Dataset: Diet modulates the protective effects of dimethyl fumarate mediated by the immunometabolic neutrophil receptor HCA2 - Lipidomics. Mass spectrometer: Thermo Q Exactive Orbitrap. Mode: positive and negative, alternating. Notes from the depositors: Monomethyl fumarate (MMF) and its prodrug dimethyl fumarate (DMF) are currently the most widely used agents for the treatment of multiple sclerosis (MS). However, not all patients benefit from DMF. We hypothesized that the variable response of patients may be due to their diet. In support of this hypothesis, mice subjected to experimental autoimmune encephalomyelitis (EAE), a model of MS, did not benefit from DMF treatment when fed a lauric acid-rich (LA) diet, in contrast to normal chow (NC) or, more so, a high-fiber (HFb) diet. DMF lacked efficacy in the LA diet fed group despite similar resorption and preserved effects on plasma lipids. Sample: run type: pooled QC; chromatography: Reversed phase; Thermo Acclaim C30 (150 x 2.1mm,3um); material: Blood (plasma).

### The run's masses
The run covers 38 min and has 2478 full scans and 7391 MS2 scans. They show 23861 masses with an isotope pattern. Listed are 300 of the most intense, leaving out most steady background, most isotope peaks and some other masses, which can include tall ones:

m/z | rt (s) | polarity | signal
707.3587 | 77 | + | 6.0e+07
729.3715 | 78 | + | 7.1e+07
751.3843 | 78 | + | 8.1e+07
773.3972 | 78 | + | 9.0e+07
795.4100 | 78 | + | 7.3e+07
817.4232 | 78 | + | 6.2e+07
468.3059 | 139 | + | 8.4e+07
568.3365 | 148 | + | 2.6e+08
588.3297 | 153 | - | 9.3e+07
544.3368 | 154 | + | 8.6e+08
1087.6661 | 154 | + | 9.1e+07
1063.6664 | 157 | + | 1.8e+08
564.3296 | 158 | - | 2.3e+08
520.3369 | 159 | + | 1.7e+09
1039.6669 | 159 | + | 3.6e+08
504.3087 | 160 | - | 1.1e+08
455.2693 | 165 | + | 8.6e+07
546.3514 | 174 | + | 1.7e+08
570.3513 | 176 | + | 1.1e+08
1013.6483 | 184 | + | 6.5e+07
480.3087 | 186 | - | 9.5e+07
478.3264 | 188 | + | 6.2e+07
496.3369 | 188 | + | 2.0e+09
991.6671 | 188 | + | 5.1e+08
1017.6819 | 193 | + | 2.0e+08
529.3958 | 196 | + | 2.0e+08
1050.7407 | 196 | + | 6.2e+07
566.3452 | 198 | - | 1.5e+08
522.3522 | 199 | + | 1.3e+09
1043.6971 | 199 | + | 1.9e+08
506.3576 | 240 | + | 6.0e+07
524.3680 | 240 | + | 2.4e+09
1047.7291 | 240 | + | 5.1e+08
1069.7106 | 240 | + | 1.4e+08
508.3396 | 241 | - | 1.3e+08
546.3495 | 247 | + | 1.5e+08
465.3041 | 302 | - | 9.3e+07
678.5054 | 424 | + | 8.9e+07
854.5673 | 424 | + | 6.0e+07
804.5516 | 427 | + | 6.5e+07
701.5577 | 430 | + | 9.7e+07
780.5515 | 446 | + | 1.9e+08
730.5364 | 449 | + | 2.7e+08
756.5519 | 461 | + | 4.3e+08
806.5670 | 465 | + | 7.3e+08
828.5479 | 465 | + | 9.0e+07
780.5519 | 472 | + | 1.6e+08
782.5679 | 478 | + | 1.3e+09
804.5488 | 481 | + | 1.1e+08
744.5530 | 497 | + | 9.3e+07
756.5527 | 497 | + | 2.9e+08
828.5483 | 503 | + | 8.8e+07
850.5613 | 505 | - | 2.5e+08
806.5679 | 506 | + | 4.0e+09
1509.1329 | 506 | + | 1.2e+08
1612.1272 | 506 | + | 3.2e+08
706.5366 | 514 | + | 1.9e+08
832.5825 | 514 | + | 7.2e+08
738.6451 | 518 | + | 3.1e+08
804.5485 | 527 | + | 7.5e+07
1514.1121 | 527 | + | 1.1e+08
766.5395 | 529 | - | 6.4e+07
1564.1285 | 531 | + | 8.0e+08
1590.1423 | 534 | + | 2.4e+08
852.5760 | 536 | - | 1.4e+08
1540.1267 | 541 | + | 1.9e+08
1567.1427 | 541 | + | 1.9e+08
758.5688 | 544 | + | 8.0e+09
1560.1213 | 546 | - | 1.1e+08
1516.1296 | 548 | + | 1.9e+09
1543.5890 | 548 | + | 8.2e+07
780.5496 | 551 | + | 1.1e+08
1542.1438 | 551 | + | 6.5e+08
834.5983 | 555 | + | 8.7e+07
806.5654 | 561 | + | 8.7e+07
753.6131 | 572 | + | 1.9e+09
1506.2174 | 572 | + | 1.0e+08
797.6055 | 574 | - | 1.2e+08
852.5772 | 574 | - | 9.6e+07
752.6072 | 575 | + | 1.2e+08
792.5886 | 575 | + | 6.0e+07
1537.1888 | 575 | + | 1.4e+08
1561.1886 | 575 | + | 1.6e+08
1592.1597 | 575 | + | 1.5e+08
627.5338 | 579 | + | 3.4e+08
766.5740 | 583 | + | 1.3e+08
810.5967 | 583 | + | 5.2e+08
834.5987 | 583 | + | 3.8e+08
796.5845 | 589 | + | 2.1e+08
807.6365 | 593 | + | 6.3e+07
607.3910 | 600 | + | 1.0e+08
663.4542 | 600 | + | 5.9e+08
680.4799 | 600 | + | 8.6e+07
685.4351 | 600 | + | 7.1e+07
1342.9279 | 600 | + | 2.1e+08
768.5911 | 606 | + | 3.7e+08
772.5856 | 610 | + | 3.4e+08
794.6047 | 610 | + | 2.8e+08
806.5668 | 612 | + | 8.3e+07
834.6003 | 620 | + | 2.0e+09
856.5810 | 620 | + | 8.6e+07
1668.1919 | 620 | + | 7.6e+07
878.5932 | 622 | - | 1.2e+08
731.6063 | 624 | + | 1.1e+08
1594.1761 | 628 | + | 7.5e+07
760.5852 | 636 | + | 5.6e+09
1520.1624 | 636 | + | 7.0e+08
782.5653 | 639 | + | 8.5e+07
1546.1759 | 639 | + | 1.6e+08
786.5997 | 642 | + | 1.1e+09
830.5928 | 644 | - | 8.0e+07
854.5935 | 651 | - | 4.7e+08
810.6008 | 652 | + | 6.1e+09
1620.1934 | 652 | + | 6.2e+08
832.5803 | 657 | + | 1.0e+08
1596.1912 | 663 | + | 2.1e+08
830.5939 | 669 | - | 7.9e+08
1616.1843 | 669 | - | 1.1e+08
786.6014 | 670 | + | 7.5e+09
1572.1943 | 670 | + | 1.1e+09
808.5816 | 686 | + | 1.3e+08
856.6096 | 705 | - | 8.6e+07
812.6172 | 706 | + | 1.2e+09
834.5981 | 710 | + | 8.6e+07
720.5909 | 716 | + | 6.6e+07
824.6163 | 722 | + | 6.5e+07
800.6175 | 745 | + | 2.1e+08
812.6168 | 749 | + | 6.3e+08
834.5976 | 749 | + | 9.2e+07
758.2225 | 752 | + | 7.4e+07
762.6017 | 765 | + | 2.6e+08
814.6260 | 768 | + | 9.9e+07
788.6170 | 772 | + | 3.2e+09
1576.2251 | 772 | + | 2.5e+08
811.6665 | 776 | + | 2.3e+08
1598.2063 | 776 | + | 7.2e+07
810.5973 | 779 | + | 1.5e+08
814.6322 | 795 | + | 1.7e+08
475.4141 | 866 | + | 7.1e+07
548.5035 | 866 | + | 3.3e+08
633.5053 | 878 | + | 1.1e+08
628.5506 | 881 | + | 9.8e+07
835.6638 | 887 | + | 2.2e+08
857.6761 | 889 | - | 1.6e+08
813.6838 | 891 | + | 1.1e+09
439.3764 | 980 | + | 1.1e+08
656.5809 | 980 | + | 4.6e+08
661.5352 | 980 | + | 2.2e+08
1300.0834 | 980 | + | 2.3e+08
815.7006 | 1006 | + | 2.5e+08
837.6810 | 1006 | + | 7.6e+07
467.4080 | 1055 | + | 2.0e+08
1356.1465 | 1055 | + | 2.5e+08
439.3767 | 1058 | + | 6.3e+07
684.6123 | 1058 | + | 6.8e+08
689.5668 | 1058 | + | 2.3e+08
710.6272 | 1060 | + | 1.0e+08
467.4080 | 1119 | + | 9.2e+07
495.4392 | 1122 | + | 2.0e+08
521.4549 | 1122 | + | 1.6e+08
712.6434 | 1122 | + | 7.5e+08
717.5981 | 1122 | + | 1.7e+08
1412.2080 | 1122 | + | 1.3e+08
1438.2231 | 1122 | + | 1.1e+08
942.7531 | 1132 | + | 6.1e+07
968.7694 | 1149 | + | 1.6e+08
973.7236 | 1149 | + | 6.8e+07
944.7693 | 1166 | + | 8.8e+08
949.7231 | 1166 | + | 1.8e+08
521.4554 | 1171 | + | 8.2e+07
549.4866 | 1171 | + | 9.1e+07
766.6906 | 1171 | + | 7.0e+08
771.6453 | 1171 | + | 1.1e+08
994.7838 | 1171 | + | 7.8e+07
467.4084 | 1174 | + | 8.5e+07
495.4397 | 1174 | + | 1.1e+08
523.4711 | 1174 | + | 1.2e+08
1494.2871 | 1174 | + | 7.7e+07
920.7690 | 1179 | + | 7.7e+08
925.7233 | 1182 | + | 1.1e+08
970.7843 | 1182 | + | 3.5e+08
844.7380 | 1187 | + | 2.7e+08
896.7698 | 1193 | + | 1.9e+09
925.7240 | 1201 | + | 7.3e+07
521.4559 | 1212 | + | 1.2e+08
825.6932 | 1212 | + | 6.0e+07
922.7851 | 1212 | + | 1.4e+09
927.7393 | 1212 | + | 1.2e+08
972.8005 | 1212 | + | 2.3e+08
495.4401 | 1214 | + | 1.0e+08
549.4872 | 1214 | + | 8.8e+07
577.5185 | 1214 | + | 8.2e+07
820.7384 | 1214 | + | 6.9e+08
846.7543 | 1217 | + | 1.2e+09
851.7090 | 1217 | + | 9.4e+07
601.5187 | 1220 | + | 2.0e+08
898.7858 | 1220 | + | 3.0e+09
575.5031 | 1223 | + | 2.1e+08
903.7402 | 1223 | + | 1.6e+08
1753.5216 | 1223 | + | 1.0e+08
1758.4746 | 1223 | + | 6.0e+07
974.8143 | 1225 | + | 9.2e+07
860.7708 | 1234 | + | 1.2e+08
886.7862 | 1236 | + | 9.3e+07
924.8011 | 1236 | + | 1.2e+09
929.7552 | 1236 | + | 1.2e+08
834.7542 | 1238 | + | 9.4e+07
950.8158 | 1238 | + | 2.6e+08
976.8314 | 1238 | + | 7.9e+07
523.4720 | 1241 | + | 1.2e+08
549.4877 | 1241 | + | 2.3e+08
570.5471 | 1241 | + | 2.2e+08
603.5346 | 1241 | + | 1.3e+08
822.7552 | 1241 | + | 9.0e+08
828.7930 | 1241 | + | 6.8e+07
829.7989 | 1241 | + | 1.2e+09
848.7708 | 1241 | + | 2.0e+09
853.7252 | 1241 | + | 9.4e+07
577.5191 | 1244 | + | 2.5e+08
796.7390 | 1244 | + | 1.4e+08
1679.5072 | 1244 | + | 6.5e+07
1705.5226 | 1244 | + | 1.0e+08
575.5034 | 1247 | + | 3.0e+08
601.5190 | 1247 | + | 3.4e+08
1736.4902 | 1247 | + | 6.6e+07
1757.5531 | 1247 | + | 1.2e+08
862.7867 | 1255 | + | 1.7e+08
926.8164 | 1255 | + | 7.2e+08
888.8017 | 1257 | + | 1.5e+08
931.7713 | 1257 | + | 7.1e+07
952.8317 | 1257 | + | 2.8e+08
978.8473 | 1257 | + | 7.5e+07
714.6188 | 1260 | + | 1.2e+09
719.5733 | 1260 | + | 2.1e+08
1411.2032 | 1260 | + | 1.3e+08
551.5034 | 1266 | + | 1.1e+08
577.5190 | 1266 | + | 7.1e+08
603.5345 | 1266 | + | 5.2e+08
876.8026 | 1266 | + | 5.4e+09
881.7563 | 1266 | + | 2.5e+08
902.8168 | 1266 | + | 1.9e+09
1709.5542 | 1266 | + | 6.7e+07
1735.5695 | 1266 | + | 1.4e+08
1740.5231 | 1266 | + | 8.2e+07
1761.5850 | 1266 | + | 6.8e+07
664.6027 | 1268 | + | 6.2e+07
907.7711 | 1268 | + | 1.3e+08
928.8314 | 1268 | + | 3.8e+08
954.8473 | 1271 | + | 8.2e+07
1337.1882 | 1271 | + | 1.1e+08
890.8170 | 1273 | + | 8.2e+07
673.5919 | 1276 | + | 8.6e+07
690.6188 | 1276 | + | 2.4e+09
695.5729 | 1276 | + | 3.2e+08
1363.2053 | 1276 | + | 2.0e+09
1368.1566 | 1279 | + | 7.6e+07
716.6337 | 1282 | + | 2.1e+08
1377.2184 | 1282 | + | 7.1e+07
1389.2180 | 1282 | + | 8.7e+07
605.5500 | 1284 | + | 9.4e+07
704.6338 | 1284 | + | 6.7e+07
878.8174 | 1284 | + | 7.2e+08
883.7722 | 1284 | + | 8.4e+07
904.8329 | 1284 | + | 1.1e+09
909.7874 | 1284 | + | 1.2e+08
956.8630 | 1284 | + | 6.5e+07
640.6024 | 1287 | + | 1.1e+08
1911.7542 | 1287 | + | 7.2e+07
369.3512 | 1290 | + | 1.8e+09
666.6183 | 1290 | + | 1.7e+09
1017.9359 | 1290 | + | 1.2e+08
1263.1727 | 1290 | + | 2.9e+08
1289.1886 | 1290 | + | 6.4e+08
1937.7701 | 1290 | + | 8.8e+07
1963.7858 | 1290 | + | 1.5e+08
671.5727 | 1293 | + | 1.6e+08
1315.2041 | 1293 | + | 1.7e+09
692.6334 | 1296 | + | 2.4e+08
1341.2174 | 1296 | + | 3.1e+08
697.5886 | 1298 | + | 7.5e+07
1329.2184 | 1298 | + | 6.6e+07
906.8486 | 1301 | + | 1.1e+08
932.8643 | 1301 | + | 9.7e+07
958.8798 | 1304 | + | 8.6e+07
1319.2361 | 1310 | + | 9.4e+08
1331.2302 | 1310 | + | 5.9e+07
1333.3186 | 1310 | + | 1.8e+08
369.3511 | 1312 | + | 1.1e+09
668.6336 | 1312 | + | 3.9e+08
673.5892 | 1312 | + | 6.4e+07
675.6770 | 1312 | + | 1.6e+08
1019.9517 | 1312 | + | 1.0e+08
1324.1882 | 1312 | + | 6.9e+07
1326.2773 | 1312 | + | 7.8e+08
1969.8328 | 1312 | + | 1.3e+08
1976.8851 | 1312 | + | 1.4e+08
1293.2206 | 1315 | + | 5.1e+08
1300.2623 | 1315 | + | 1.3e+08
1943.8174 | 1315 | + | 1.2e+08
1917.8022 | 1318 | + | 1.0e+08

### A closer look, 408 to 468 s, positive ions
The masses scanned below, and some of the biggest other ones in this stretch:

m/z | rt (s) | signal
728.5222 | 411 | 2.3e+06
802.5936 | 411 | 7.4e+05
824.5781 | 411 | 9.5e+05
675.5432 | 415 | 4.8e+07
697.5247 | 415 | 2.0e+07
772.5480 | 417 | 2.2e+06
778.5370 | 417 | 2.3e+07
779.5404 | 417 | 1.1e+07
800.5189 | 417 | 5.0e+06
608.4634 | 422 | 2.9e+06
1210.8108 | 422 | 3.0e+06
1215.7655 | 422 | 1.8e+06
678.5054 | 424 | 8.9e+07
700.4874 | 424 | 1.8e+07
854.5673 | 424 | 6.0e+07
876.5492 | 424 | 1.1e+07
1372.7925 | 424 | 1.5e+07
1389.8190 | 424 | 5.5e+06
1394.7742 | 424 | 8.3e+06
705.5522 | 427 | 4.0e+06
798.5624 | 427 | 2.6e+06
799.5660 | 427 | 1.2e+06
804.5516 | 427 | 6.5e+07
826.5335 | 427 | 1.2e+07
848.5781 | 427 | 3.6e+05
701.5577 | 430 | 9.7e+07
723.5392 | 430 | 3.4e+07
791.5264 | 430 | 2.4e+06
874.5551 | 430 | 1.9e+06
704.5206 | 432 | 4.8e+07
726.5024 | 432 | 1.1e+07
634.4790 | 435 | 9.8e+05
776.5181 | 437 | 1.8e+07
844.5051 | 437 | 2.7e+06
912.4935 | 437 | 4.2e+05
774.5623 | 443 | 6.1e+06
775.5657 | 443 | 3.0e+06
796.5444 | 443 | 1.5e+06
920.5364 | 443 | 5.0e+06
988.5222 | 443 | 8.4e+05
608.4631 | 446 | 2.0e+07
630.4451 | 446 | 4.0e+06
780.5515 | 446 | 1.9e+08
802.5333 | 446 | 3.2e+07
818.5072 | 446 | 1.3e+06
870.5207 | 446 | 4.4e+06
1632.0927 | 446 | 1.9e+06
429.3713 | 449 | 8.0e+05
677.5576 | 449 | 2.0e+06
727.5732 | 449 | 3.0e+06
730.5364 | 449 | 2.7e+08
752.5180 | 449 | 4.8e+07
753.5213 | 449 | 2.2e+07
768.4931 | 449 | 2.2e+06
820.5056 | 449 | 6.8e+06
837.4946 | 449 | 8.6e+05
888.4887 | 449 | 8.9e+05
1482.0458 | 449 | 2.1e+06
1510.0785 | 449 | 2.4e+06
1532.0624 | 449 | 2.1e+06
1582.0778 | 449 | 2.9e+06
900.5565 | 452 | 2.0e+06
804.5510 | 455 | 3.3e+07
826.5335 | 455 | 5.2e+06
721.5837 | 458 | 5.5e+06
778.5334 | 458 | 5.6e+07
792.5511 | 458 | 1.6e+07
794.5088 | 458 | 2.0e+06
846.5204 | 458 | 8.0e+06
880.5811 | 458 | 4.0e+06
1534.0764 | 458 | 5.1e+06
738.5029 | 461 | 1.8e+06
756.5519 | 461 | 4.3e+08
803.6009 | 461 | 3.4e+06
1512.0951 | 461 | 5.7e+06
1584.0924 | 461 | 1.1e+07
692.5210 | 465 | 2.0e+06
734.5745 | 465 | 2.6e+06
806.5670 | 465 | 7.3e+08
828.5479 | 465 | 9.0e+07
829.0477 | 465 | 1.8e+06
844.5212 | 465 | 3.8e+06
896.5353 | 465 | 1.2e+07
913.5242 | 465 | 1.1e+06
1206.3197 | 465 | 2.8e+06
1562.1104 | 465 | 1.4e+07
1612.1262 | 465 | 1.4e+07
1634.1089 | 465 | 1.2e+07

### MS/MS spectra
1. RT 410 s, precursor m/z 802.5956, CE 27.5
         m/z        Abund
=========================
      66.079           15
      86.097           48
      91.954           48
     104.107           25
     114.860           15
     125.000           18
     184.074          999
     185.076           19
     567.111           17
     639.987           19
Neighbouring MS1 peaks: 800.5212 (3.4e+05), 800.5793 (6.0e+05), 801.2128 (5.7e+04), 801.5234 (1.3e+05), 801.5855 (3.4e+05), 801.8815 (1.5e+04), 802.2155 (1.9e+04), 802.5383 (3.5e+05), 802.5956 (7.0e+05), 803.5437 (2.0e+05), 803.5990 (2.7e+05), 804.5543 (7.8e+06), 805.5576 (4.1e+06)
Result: [M+H]+ of PC 36:2;O, C44H84NO9P.
Fragment ions: m/z 86.097 C5H12N+; m/z 184.074 C5H15NO4P+

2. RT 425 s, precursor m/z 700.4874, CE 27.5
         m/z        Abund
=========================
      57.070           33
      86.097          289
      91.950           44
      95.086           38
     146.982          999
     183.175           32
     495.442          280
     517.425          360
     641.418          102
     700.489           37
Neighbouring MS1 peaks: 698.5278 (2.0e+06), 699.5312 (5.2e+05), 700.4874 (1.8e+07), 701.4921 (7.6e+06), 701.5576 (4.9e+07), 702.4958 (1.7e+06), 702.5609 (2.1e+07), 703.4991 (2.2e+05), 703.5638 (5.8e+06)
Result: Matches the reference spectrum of PC 28:0: C36H72NO8P, ion [M+Na]+.
Fragment ions: m/z 57.070 C4H9+; m/z 86.097 C5H12N+; m/z 95.086 C7H11+; m/z 146.982 C2H5NaO4P+; m/z 700.489 C36H72NNaO8P+ (precursor)

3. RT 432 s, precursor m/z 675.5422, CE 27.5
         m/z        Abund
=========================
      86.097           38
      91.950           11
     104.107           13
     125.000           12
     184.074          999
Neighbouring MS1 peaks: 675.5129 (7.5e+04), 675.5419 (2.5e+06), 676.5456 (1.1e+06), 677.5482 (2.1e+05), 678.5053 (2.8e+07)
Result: SM 32:1;O2, C37H75N2O6P, [M+H]+; sphingomyelin by its class-specific fragments.
Fragment ions: m/z 184.074 C5H15NO4P+

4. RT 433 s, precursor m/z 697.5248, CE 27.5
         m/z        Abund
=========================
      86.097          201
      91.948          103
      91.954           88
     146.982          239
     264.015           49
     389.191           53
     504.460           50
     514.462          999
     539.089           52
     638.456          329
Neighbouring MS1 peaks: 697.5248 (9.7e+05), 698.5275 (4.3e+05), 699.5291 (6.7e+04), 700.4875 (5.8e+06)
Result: Elutes with scan 3, and the two masses fit one molecule, C37H75N2O6P, as [M+H]+ there and [M+Na]+ here. [M+Na]+ of SM 32:1;O2, C37H75N2O6P.
Fragment ions: m/z 86.097 C5H12N+; m/z 146.982 C2H5NaO4P+; m/z 638.456 C34H66NNaO6P+

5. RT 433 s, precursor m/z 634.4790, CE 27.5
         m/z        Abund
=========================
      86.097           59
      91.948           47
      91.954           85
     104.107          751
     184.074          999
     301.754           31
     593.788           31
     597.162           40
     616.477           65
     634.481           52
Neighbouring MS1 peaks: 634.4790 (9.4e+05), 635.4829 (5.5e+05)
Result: Ion C34H69NO7P+, likely [M+H]+ of C34H68NO7P; structure open. Class: Glycerophospholipids.
Fragment ions: m/z 86.097 C5H12N+; m/z 104.107 C5H14NO+; m/z 184.074 C5H15NO4P+; m/z 616.477 C34H67NO6P+; m/z 634.481 C34H69NO7P+ (precursor)

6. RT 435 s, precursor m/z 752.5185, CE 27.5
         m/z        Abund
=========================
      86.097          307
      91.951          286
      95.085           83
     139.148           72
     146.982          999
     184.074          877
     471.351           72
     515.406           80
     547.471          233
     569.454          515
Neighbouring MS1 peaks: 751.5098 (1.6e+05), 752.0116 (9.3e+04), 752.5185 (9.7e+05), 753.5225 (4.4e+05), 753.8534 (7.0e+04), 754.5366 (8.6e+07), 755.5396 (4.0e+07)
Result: Ion C40H76NNaO8P+, likely [M+Na]+ of C40H76NO8P; structure open.
Fragment ions: m/z 86.097 C5H12N+; m/z 95.085 C7H11+; m/z 139.148 C10H19+; m/z 146.982 C2H5NaO4P+; m/z 515.406 C31H56NaO4+

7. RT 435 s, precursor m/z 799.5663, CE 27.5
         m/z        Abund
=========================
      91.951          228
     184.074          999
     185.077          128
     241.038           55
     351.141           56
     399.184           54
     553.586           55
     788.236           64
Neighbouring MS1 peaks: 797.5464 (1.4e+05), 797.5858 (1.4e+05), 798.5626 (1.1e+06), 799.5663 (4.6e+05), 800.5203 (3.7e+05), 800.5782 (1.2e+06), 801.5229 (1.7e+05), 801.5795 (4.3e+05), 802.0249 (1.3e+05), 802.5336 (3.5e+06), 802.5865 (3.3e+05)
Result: Probably PC 36:4;O, C44H80NO9P, as [M+H]+. The selected precursor is its M+1 isotope peak.

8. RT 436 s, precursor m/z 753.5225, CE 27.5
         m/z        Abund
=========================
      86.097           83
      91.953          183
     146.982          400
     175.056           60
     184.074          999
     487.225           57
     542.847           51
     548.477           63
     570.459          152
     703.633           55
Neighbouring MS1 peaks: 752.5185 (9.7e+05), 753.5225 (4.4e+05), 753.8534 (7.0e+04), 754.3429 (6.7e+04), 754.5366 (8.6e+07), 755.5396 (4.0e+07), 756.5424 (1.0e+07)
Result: The ion is C40H76NNaO8P+. The selected precursor is its M+1 isotope peak.

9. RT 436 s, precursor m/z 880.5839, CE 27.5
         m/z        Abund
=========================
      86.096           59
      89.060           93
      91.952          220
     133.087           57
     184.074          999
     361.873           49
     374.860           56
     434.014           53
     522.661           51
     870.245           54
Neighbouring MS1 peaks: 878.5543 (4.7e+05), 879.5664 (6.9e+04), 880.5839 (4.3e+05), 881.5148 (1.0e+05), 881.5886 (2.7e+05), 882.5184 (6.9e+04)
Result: phosphatidylcholine; PC 44:11; C52H82NO8P; [M+H]+.
Fragment ions: m/z 86.096 C5H12N+; m/z 184.074 C5H15NO4P+

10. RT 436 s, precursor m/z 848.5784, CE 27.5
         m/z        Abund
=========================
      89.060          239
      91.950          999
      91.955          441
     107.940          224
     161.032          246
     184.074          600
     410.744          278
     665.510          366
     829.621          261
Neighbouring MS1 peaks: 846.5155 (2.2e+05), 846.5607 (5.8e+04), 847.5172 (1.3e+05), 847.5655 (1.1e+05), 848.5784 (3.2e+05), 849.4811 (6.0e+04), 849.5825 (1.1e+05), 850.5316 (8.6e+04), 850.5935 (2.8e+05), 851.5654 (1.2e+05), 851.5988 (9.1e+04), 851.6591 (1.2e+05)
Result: Ion formula probably C48H83NO9P+. Much of the strong signal is not assigned to this ion.

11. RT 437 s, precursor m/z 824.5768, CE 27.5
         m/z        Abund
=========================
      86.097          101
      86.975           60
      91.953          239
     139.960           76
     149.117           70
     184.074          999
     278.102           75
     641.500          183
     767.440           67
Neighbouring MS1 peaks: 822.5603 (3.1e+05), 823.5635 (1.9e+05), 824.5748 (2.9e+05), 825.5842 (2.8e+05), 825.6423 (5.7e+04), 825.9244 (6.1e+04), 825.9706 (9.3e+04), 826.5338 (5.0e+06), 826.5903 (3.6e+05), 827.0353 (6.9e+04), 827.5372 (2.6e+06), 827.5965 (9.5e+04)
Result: This mass peaks at the same time as that of scan 1, and together they fit one molecule, C44H84NO9P, as [M+H]+ there and [M+Na]+ here. Without that clue: Low-mass fragments fit 149.117 C7H17O3+, 86.097 C5H12N+.

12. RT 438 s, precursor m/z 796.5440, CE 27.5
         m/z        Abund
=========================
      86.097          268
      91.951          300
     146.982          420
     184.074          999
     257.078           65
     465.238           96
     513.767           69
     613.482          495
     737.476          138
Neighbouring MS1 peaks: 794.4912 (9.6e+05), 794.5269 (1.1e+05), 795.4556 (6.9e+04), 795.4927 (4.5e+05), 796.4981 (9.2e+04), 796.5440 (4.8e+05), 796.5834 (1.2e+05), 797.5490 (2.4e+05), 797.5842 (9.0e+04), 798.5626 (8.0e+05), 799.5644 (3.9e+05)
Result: Ion formula probably C42H80NNaO9P+. Another ion of the same compound would help confirm this.
Fragment ions: m/z 86.097 C5H12N+; m/z 146.982 C2H5NaO4P+; m/z 465.238 C23H39NaO6P+; m/z 737.476 C39H71NaO9P+

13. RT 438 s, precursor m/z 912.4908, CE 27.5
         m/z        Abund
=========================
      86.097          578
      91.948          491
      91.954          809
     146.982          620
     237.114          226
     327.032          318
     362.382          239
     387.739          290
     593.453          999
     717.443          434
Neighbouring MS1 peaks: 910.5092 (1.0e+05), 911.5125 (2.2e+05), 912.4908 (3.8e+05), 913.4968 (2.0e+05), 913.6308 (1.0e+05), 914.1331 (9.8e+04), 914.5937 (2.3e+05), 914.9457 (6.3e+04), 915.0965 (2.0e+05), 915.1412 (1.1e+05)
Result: Low-mass fragments fit 86.097 C5H12N+. Possible markers: 86.097 (leucine or isoleucine immonium).

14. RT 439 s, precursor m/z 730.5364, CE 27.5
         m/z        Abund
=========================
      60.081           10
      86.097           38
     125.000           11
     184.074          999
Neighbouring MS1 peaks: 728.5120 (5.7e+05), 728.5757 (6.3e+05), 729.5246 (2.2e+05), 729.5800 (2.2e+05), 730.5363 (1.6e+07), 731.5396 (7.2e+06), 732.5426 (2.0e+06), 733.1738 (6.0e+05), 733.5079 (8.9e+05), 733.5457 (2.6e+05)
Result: Elutes with scan 6, and the two masses fit one molecule, C40H76NO8P, as [M+Na]+ there and [M+H]+ here. So this ion is probably C40H77NO8P+.
Fragment ions: m/z 184.074 C5H15NO4P+

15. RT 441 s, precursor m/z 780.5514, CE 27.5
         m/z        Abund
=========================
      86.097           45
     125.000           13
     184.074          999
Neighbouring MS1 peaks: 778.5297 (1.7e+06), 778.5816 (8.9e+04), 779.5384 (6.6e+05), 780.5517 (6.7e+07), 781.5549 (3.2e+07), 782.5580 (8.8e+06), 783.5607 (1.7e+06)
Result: Ion C44H79NO8P+, likely [M+H]+ of C44H78NO8P; structure open. Class: Glycerophospholipids.
Fragment ions: m/z 86.097 C5H12N+; m/z 184.074 C5H15NO4P+

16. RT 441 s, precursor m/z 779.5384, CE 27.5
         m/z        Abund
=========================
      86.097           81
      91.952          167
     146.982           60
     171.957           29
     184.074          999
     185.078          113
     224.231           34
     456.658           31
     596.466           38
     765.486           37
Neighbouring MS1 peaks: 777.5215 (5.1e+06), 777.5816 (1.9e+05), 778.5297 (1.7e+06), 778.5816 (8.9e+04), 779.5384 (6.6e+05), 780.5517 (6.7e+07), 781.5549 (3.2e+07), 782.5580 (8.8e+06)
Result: Probably PC 36:6, C44H76NO8P, as [M+H]+. The selected precursor is its M+1 isotope peak.

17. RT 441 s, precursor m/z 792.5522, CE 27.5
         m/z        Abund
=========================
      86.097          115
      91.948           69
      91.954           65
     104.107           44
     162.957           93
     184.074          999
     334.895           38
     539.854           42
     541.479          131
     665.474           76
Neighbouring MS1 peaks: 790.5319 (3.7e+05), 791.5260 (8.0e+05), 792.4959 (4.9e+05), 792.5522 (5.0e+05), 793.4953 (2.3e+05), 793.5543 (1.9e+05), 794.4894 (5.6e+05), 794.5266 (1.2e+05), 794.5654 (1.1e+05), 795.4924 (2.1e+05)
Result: Ion formula probably C45H79NO8P+. This scan alone may not settle the call.
Fragment ions: m/z 86.097 C5H12N+; m/z 104.107 C5H14NO+; m/z 184.074 C5H15NO4P+

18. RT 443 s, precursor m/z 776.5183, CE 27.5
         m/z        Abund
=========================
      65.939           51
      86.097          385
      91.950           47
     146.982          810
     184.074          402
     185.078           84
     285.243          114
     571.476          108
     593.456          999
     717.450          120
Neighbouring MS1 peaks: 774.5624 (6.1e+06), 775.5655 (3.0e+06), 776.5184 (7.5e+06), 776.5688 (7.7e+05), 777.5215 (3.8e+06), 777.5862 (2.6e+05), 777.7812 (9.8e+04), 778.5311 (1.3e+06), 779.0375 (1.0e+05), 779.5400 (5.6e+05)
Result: Tentatively the lipid PC 34:4 (C42H76NO8P, [M+Na]+).
Fragment ions: m/z 86.097 C5H12N+; m/z 146.982 C2H5NaO4P+; m/z 285.243 C17H33O3+; m/z 717.450 C39H67NaO8P+

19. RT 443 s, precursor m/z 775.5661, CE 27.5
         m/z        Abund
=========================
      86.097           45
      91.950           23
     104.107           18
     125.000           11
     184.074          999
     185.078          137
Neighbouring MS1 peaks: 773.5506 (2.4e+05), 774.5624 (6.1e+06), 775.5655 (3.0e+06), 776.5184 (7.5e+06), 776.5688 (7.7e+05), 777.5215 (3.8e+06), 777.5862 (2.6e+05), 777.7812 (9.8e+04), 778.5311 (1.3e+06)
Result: Probably PC 34:2;O, C42H80NO9P, as [M+H]+. The selected precursor is its M+1 isotope peak.

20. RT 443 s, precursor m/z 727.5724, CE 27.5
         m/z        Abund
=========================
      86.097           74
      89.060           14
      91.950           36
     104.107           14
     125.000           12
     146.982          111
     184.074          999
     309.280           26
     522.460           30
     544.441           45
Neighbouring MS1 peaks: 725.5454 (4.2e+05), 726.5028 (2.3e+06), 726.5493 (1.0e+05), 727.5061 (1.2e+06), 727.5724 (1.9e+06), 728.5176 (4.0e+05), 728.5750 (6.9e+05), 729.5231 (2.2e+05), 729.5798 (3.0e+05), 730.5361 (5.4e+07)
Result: Ion C41H80N2O6P+, likely [M+H]+ of C41H79N2O6P; structure open.
Fragment ions: m/z 86.097 C5H12N+; m/z 184.074 C5H15NO4P+

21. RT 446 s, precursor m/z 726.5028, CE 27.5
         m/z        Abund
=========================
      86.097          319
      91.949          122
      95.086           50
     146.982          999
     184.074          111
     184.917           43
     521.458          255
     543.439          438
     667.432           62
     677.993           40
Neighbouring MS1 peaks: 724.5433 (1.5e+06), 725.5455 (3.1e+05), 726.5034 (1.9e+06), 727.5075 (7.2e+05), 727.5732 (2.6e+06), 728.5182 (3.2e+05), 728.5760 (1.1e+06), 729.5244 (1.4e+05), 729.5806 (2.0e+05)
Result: [M+Na]+ of PC 30:1, C38H74NO8P.
Fragment ions: m/z 86.097 C5H12N+; m/z 95.086 C7H11+; m/z 146.982 C2H5NaO4P+; m/z 667.432 C35H65NaO8P+

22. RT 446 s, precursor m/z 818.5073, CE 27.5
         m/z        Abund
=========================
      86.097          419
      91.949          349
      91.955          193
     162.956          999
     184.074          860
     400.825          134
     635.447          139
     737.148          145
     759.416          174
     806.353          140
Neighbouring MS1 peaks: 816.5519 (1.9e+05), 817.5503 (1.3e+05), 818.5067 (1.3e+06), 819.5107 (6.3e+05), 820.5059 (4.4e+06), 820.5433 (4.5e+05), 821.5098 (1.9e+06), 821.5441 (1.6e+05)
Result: Elutes with scan 15, and the two masses fit one molecule, C44H78NO8P, as [M+H]+ there and [M+K]+ here. Probably PC 36:5, C44H78NO8P, as [M+K]+. Another ion of the same compound would help confirm this.
Fragment ions: m/z 86.097 C5H12N+; m/z 162.956 C2H5KO4P+

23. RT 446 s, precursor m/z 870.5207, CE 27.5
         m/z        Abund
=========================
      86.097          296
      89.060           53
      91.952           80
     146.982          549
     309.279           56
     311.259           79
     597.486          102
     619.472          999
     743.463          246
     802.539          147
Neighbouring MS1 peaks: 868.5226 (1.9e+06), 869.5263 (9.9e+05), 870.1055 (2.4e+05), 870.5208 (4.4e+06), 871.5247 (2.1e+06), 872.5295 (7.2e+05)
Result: Low-mass fragments fit 89.060 C4H9O2+, 86.097 C5H12N+. Possible markers: 86.097 (leucine or isoleucine immonium).

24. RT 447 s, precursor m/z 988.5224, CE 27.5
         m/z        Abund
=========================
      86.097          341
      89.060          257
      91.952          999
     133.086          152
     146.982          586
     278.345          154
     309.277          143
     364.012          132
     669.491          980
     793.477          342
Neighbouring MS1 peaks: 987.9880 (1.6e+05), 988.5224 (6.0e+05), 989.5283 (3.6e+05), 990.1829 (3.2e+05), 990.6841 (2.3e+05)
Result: Low-mass fragments fit 89.060 C4H9O2+, 86.097 C5H12N+. Possible markers: 89.060 (polyethylene glycol unit), 86.097 (leucine or isoleucine immonium).

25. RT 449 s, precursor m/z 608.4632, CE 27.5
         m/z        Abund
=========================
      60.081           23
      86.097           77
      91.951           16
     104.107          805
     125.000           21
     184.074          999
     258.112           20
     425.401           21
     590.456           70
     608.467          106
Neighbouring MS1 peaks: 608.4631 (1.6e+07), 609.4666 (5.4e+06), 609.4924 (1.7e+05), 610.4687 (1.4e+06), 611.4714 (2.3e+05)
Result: [M+H]+ of LPC 24:0, C32H66NO7P (rule-based lipid annotation).
Fragment ions: m/z 86.097 C5H12N+; m/z 104.107 C5H14NO+; m/z 184.074 C5H15NO4P+; m/z 590.456 C32H65NO6P+; m/z 608.467 C32H67NO7P+ (precursor)

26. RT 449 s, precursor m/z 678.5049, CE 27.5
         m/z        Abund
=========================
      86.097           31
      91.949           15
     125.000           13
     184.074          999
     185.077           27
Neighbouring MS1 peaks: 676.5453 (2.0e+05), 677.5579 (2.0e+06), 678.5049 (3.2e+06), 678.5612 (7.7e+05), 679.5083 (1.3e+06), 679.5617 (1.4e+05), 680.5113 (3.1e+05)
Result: This mass peaks at the same time as that of scan 2, and the two masses fit one molecule, C36H72NO8P, as [M+Na]+ there and [M+H]+ here. Fragments are those of a phosphatidylcholine. Mass fits PC 28:0, C36H72NO8P, as [M+H]+.
Fragment ions: m/z 184.074 C5H15NO4P+

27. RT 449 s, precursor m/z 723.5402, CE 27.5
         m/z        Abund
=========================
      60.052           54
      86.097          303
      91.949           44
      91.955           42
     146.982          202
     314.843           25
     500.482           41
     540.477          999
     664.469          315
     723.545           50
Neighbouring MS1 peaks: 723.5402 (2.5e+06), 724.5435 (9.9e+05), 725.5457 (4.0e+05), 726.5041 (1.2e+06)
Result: [M+Na]+ of SM 34:2;O2, C39H77N2O6P.
Fragment ions: m/z 86.097 C5H12N+; m/z 146.982 C2H5NaO4P+; m/z 664.469 C36H68NNaO6P+; m/z 723.545 C39H77N2NaO6P+ (precursor)

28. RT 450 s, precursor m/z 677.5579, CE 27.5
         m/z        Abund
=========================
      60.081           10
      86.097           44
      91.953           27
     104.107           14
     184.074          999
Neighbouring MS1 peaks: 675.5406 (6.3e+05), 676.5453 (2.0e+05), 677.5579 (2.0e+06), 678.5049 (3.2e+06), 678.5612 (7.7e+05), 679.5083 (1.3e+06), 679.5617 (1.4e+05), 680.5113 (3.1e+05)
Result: [M+H]+ of SM 32:0;O2, C37H77N2O6P (rule-based lipid annotation). Sum composition; the individual chains are not resolved.
Fragment ions: m/z 86.097 C5H12N+; m/z 184.074 C5H15NO4P+

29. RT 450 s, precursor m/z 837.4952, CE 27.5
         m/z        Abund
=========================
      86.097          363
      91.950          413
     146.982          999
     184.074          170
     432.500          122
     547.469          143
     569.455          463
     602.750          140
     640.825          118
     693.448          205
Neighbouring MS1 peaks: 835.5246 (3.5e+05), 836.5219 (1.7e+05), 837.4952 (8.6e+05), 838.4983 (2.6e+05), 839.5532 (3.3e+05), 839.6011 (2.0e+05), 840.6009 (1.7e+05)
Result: Low-mass fragments fit 86.097 C5H12N+.

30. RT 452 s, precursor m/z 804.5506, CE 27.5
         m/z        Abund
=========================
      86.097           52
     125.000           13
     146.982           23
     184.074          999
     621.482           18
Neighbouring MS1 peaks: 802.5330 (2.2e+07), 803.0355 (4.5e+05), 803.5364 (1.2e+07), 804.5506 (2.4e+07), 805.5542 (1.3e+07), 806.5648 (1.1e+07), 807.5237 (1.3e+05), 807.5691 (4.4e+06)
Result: [M+H]+ of PC 38:7, C46H78NO8P.
Fragment ions: m/z 86.097 C5H12N+; m/z 184.074 C5H15NO4P+

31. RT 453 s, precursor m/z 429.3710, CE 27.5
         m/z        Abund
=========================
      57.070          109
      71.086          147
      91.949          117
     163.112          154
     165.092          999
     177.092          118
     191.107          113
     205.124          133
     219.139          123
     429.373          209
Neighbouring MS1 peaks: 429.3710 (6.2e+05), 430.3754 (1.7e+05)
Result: The ion is C29H49O2+.
Chance of each structure: Cc1c(C)c2c(c(C)c1O)C=CC(C)(CCCC(C)CCCC(C)CCCC(C)C)O2 as [M+H]+: 12%; Tocopherylquinone, CC1=C(C)C(=O)C(CCC(C)(O)CCCC(C)CCCC(C)CCCC(C)C)=C(C)C1=O as [M+H-H2O]+: 9%; Cc1c(C)c2c(c(C)c1O)CCC(C)(CCCC(C)CCCC(C)CCCC(C)(C)O)O2 as [M+H-H2O]+: 4%; 13-hydroxy-alpha-tocopherol, Cc1c(C)c2c(c(C)c1O)CCC(C)(CCCC(C)CCCC(C)CCCC(C)CO)O2 as [M+H-H2O]+: 3%; not listed: 72%
Fragment ions: m/z 57.070 C4H9+; m/z 71.086 C5H11+; m/z 163.112 C11H15O+; m/z 165.092 C10H13O2+; m/z 177.092 C11H13O2+; m/z 191.107 C12H15O2+; m/z 205.124 C13H17O2+; m/z 219.139 C14H19O2+; m/z 429.373 C29H49O2+ (precursor)

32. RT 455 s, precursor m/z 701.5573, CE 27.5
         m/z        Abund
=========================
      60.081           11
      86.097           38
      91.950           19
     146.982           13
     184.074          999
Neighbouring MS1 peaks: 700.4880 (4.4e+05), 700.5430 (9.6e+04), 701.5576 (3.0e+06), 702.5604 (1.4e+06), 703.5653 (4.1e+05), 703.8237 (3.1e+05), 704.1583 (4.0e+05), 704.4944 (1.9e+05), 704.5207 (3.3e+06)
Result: Comes out with scan 27, and together they fit one molecule, C39H77N2O6P, as [M+Na]+ there and [M+H]+ here. SM 34:2;O2, C39H77N2O6P, [M+H]+; sphingomyelin by its class-specific fragments.
Fragment ions: m/z 184.074 C5H15NO4P+

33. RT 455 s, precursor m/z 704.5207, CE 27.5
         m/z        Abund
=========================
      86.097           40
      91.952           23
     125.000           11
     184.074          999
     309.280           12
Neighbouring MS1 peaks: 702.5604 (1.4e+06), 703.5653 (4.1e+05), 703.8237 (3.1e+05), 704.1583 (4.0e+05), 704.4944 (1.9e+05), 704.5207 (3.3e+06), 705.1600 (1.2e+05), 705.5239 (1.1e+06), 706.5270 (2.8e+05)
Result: Elutes with scan 21, and together they fit one molecule, C38H74NO8P, as [M+Na]+ there and [M+H]+ here. PC 30:1, C38H74NO8P, [M+H]+; phosphatidylcholine by its class-specific fragments.
Fragment ions: m/z 86.097 C5H12N+; m/z 184.074 C5H15NO4P+

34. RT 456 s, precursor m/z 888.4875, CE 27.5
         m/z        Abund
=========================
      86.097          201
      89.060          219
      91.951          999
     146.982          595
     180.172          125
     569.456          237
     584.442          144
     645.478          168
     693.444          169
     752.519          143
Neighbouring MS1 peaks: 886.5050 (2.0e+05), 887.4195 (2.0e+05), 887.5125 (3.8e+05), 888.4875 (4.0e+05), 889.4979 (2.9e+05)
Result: Low-mass fragments fit 89.060 C4H9O2+, 86.097 C5H12N+. Possible markers: 89.060 (polyethylene glycol unit), 86.097 (leucine or isoleucine immonium).

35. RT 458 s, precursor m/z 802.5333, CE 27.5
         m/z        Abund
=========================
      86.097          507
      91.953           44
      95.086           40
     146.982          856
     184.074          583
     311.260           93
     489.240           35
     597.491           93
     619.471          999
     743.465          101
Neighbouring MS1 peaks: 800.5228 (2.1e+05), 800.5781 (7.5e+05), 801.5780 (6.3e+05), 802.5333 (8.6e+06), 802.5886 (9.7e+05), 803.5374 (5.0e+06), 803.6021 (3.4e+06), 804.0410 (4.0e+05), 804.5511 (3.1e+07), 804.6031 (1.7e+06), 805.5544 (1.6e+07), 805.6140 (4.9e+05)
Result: This mass peaks at the same time as that of scan 22, and the two masses fit one molecule, C44H78NO8P, as [M+K]+ there and [M+Na]+ here. [M+Na]+ of PC 36:5, C44H78NO8P.
Fragment ions: m/z 86.097 C5H12N+; m/z 146.982 C2H5NaO4P+; m/z 311.260 C19H35O3+; m/z 743.465 C41H69NaO8P+

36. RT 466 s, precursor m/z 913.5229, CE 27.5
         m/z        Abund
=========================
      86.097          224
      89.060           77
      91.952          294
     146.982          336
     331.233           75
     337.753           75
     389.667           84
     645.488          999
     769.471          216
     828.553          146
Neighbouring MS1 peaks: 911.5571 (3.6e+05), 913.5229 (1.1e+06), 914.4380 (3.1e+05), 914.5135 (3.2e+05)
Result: Low-mass fragments fit 89.060 C4H9O2+, 86.097 C5H12N+. Possible markers: 86.097 (leucine or isoleucine immonium).

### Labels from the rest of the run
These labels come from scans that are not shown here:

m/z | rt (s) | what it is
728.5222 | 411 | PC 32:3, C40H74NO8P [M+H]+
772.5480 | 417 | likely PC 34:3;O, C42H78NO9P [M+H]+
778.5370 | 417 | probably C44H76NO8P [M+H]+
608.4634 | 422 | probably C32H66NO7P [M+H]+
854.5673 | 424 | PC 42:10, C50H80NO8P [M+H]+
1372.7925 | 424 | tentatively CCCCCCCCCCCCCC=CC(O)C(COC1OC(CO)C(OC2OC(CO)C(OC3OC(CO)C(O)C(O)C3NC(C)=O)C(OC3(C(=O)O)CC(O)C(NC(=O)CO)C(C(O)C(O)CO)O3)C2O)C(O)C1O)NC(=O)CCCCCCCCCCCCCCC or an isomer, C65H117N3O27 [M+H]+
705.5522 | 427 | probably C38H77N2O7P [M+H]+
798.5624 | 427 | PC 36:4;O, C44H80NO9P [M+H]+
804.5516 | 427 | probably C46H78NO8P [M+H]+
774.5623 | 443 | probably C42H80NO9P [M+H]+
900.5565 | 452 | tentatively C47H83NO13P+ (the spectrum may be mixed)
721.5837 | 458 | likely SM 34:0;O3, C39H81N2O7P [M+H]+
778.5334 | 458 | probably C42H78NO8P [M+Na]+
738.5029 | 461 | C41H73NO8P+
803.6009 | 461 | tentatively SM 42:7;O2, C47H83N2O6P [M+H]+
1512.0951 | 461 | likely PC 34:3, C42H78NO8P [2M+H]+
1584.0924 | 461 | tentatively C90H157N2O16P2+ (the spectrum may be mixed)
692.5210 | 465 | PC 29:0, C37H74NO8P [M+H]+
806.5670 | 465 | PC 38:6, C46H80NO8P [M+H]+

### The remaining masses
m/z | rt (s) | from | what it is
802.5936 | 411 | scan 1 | PC 36:2;O, C44H84NO9P [M+H]+
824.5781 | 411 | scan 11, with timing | probably [M+Na]+ of the molecule that gives 802.5936 (PC 36:2;O)
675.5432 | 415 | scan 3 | SM 32:1;O2, C37H75N2O6P [M+H]+
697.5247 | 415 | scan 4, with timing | probably [M+Na]+ of the molecule that gives 675.5432 (SM 32:1;O2)
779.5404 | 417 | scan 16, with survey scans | probably an isotope peak of 778.5370
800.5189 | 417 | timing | probably [M+Na]+ of the molecule that gives 778.5370 (C44H76NO8P)
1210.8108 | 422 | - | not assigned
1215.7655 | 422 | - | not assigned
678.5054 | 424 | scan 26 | PC 28:0, C36H72NO8P [M+H]+
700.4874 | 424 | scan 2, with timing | probably [M+Na]+ of the molecule that gives 678.5054 (PC 28:0)
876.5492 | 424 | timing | probably [M+Na]+ of the molecule that gives 854.5673 (PC 42:10)
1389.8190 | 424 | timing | probably [M+NH4]+ of the molecule that gives 1372.7925 (C65H117N3O27)
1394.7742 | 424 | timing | probably [M+Na]+ of the molecule that gives 1372.7925 (C65H117N3O27)
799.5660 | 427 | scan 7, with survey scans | probably an isotope peak of 798.5624
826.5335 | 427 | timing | probably [M+Na]+ of the molecule that gives 804.5516 (C46H78NO8P)
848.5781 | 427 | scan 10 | tentatively C48H83NO9P+ (the spectrum may be mixed)
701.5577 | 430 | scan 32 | SM 34:2;O2, C39H77N2O6P [M+H]+
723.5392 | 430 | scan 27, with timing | probably [M+Na]+ of the molecule that gives 701.5577 (SM 34:2;O2)
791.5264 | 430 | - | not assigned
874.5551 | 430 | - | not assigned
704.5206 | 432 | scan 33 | PC 30:1, C38H74NO8P [M+H]+
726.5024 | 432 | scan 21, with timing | probably [M+Na]+ of the molecule that gives 704.5206 (PC 30:1)
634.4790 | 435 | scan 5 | probably C34H68NO7P [M+H]+
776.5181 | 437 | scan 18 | tentatively PC 34:4, C42H76NO8P [M+Na]+
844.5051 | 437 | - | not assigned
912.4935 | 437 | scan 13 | not assigned
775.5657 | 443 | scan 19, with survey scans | probably an isotope peak of 774.5623
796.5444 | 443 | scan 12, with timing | probably [M+Na]+ of the molecule that gives 774.5623 (C42H80NO9P)
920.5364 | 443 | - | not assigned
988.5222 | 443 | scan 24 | not assigned
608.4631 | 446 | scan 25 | LPC 24:0, C32H66NO7P [M+H]+
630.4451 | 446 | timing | probably [M+Na]+ of the molecule that gives 608.4631 (LPC 24:0)
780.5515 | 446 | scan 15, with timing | probably [M+H]+ of the molecule that gives 802.5333 (PC 36:5)
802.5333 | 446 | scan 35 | PC 36:5, C44H78NO8P [M+Na]+
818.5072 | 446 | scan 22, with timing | probably [M+K]+ of the molecule that gives 802.5333 (PC 36:5)
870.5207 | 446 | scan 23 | not assigned
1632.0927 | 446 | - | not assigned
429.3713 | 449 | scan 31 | C29H49O2+
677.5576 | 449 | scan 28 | SM 32:0;O2, C37H77N2O6P [M+H]+
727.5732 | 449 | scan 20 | probably C41H79N2O6P [M+H]+
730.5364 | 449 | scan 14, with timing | probably [M+H]+ of the molecule that gives 752.5180 (C40H76NO8P)
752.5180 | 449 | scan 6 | probably C40H76NO8P [M+Na]+
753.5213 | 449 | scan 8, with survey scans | probably an isotope peak of 752.5180
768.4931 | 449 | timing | probably [M+K]+ of the molecule that gives 752.5180 (C40H76NO8P)
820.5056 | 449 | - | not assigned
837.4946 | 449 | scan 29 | not assigned
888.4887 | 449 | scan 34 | not assigned
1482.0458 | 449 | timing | probably [2M+Na]+ of the molecule that gives 752.5180 (C40H76NO8P)
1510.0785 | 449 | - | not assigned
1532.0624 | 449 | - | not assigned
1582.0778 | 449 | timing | probably [2M+Na]+ of the molecule that gives 802.5333 (PC 36:5)
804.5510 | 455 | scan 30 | PC 38:7, C46H78NO8P [M+H]+
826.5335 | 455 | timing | probably [M+Na]+ of the molecule that gives 804.5510 (PC 38:7)
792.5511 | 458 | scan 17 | tentatively C45H79NO8P+
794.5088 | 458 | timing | probably [M+K]+ of the molecule that gives 1512.0951 (likely PC 34:3)
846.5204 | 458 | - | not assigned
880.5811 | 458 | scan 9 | PC 44:11, C52H82NO8P [M+H]+
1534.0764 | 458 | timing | probably [2M+Na]+ of the molecule that gives 1512.0951 (likely PC 34:3)
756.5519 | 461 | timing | probably [M+H]+ of the molecule that gives 1512.0951 (likely PC 34:3)
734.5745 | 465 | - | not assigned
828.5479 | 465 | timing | probably [M+Na]+ of the molecule that gives 806.5670 (PC 38:6)
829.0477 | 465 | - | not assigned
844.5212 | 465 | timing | probably [M+K]+ of the molecule that gives 806.5670 (PC 38:6)
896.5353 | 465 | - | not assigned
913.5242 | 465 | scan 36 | not assigned
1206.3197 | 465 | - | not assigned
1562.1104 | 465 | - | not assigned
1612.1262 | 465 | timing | probably [2M+H]+ of the molecule that gives 806.5670 (PC 38:6)
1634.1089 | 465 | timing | probably [2M+Na]+ of the molecule that gives 806.5670 (PC 38:6)

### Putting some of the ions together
- At 411 s, 2 masses probably come from one molecule, PC 36:2;O (C44H84NO9P): 802.5936 [M+H]+ and 824.5781 [M+Na]+.
- At 415 s, 2 masses probably come from one molecule, SM 32:1;O2 (C37H75N2O6P): 675.5432 [M+H]+ and 697.5247 [M+Na]+.
- At 417 s, 2 masses probably come from one molecule, C44H76NO8P: 778.5370 [M+H]+ and 800.5189 [M+Na]+.
- At 424 s, 2 masses probably come from one molecule, PC 28:0 (C36H72NO8P): 678.5054 [M+H]+ and 700.4874 [M+Na]+.
- At 424 s, 2 masses probably come from one molecule, PC 42:10 (C50H80NO8P): 854.5673 [M+H]+ and 876.5492 [M+Na]+.
- At 424 s, 3 masses probably come from one molecule, tentatively CCCCCCCCCCCCCC=CC(O)C(COC1OC(CO)C(OC2OC(CO)C(OC3OC(CO)C(O)C(O)C3NC(C)=O)C(OC3(C(=O)O)CC(O)C(NC(=O)CO)C(C(O)C(O)CO)O3)C2O)C(O)C1O)NC(=O)CCCCCCCCCCCCCCC or an isomer (C65H117N3O27): 1372.7925 [M+H]+, 1394.7742 [M+Na]+ and 1389.8190 [M+NH4]+.
- At 427 s, 2 masses probably come from one molecule, C46H78NO8P: 804.5516 [M+H]+ and 826.5335 [M+Na]+.
- At 430 s, 2 masses probably come from one molecule, SM 34:2;O2 (C39H77N2O6P): 701.5577 [M+H]+ and 723.5392 [M+Na]+.
- At 432 s, 2 masses probably come from one molecule, PC 30:1 (C38H74NO8P): 704.5206 [M+H]+ and 726.5024 [M+Na]+.
- At 443 s, 2 masses probably come from one molecule, C42H80NO9P: 774.5623 [M+H]+ and 796.5444 [M+Na]+.
- At 446 s, 4 masses probably come from one molecule, PC 36:5 (C44H78NO8P): 802.5333 [M+Na]+, 780.5515 [M+H]+, 818.5072 [M+K]+ and 1582.0778 [2M+Na]+.
- At 446 s, 2 masses probably come from one molecule, LPC 24:0 (C32H66NO7P): 608.4631 [M+H]+ and 630.4451 [M+Na]+.
- At 449 s, 4 masses probably come from one molecule, C40H76NO8P: 752.5180 [M+Na]+, 730.5364 [M+H]+, 768.4931 [M+K]+ and 1482.0458 [2M+Na]+.
- At 455 s, 2 masses probably come from one molecule, PC 38:7 (C46H78NO8P): 804.5510 [M+H]+ and 826.5335 [M+Na]+.
- At 461 s, 4 masses probably come from one molecule, likely PC 34:3 (C42H78NO8P): 1512.0951 [2M+H]+, 756.5519 [M+H]+, 794.5088 [M+K]+ and 1534.0764 [2M+Na]+.
- At 465 s, 5 masses probably come from one molecule, PC 38:6 (C46H80NO8P): 806.5670 [M+H]+, 828.5479 [M+Na]+, 844.5212 [M+K]+, 1612.1262 [2M+H]+ and 1634.1089 [2M+Na]+.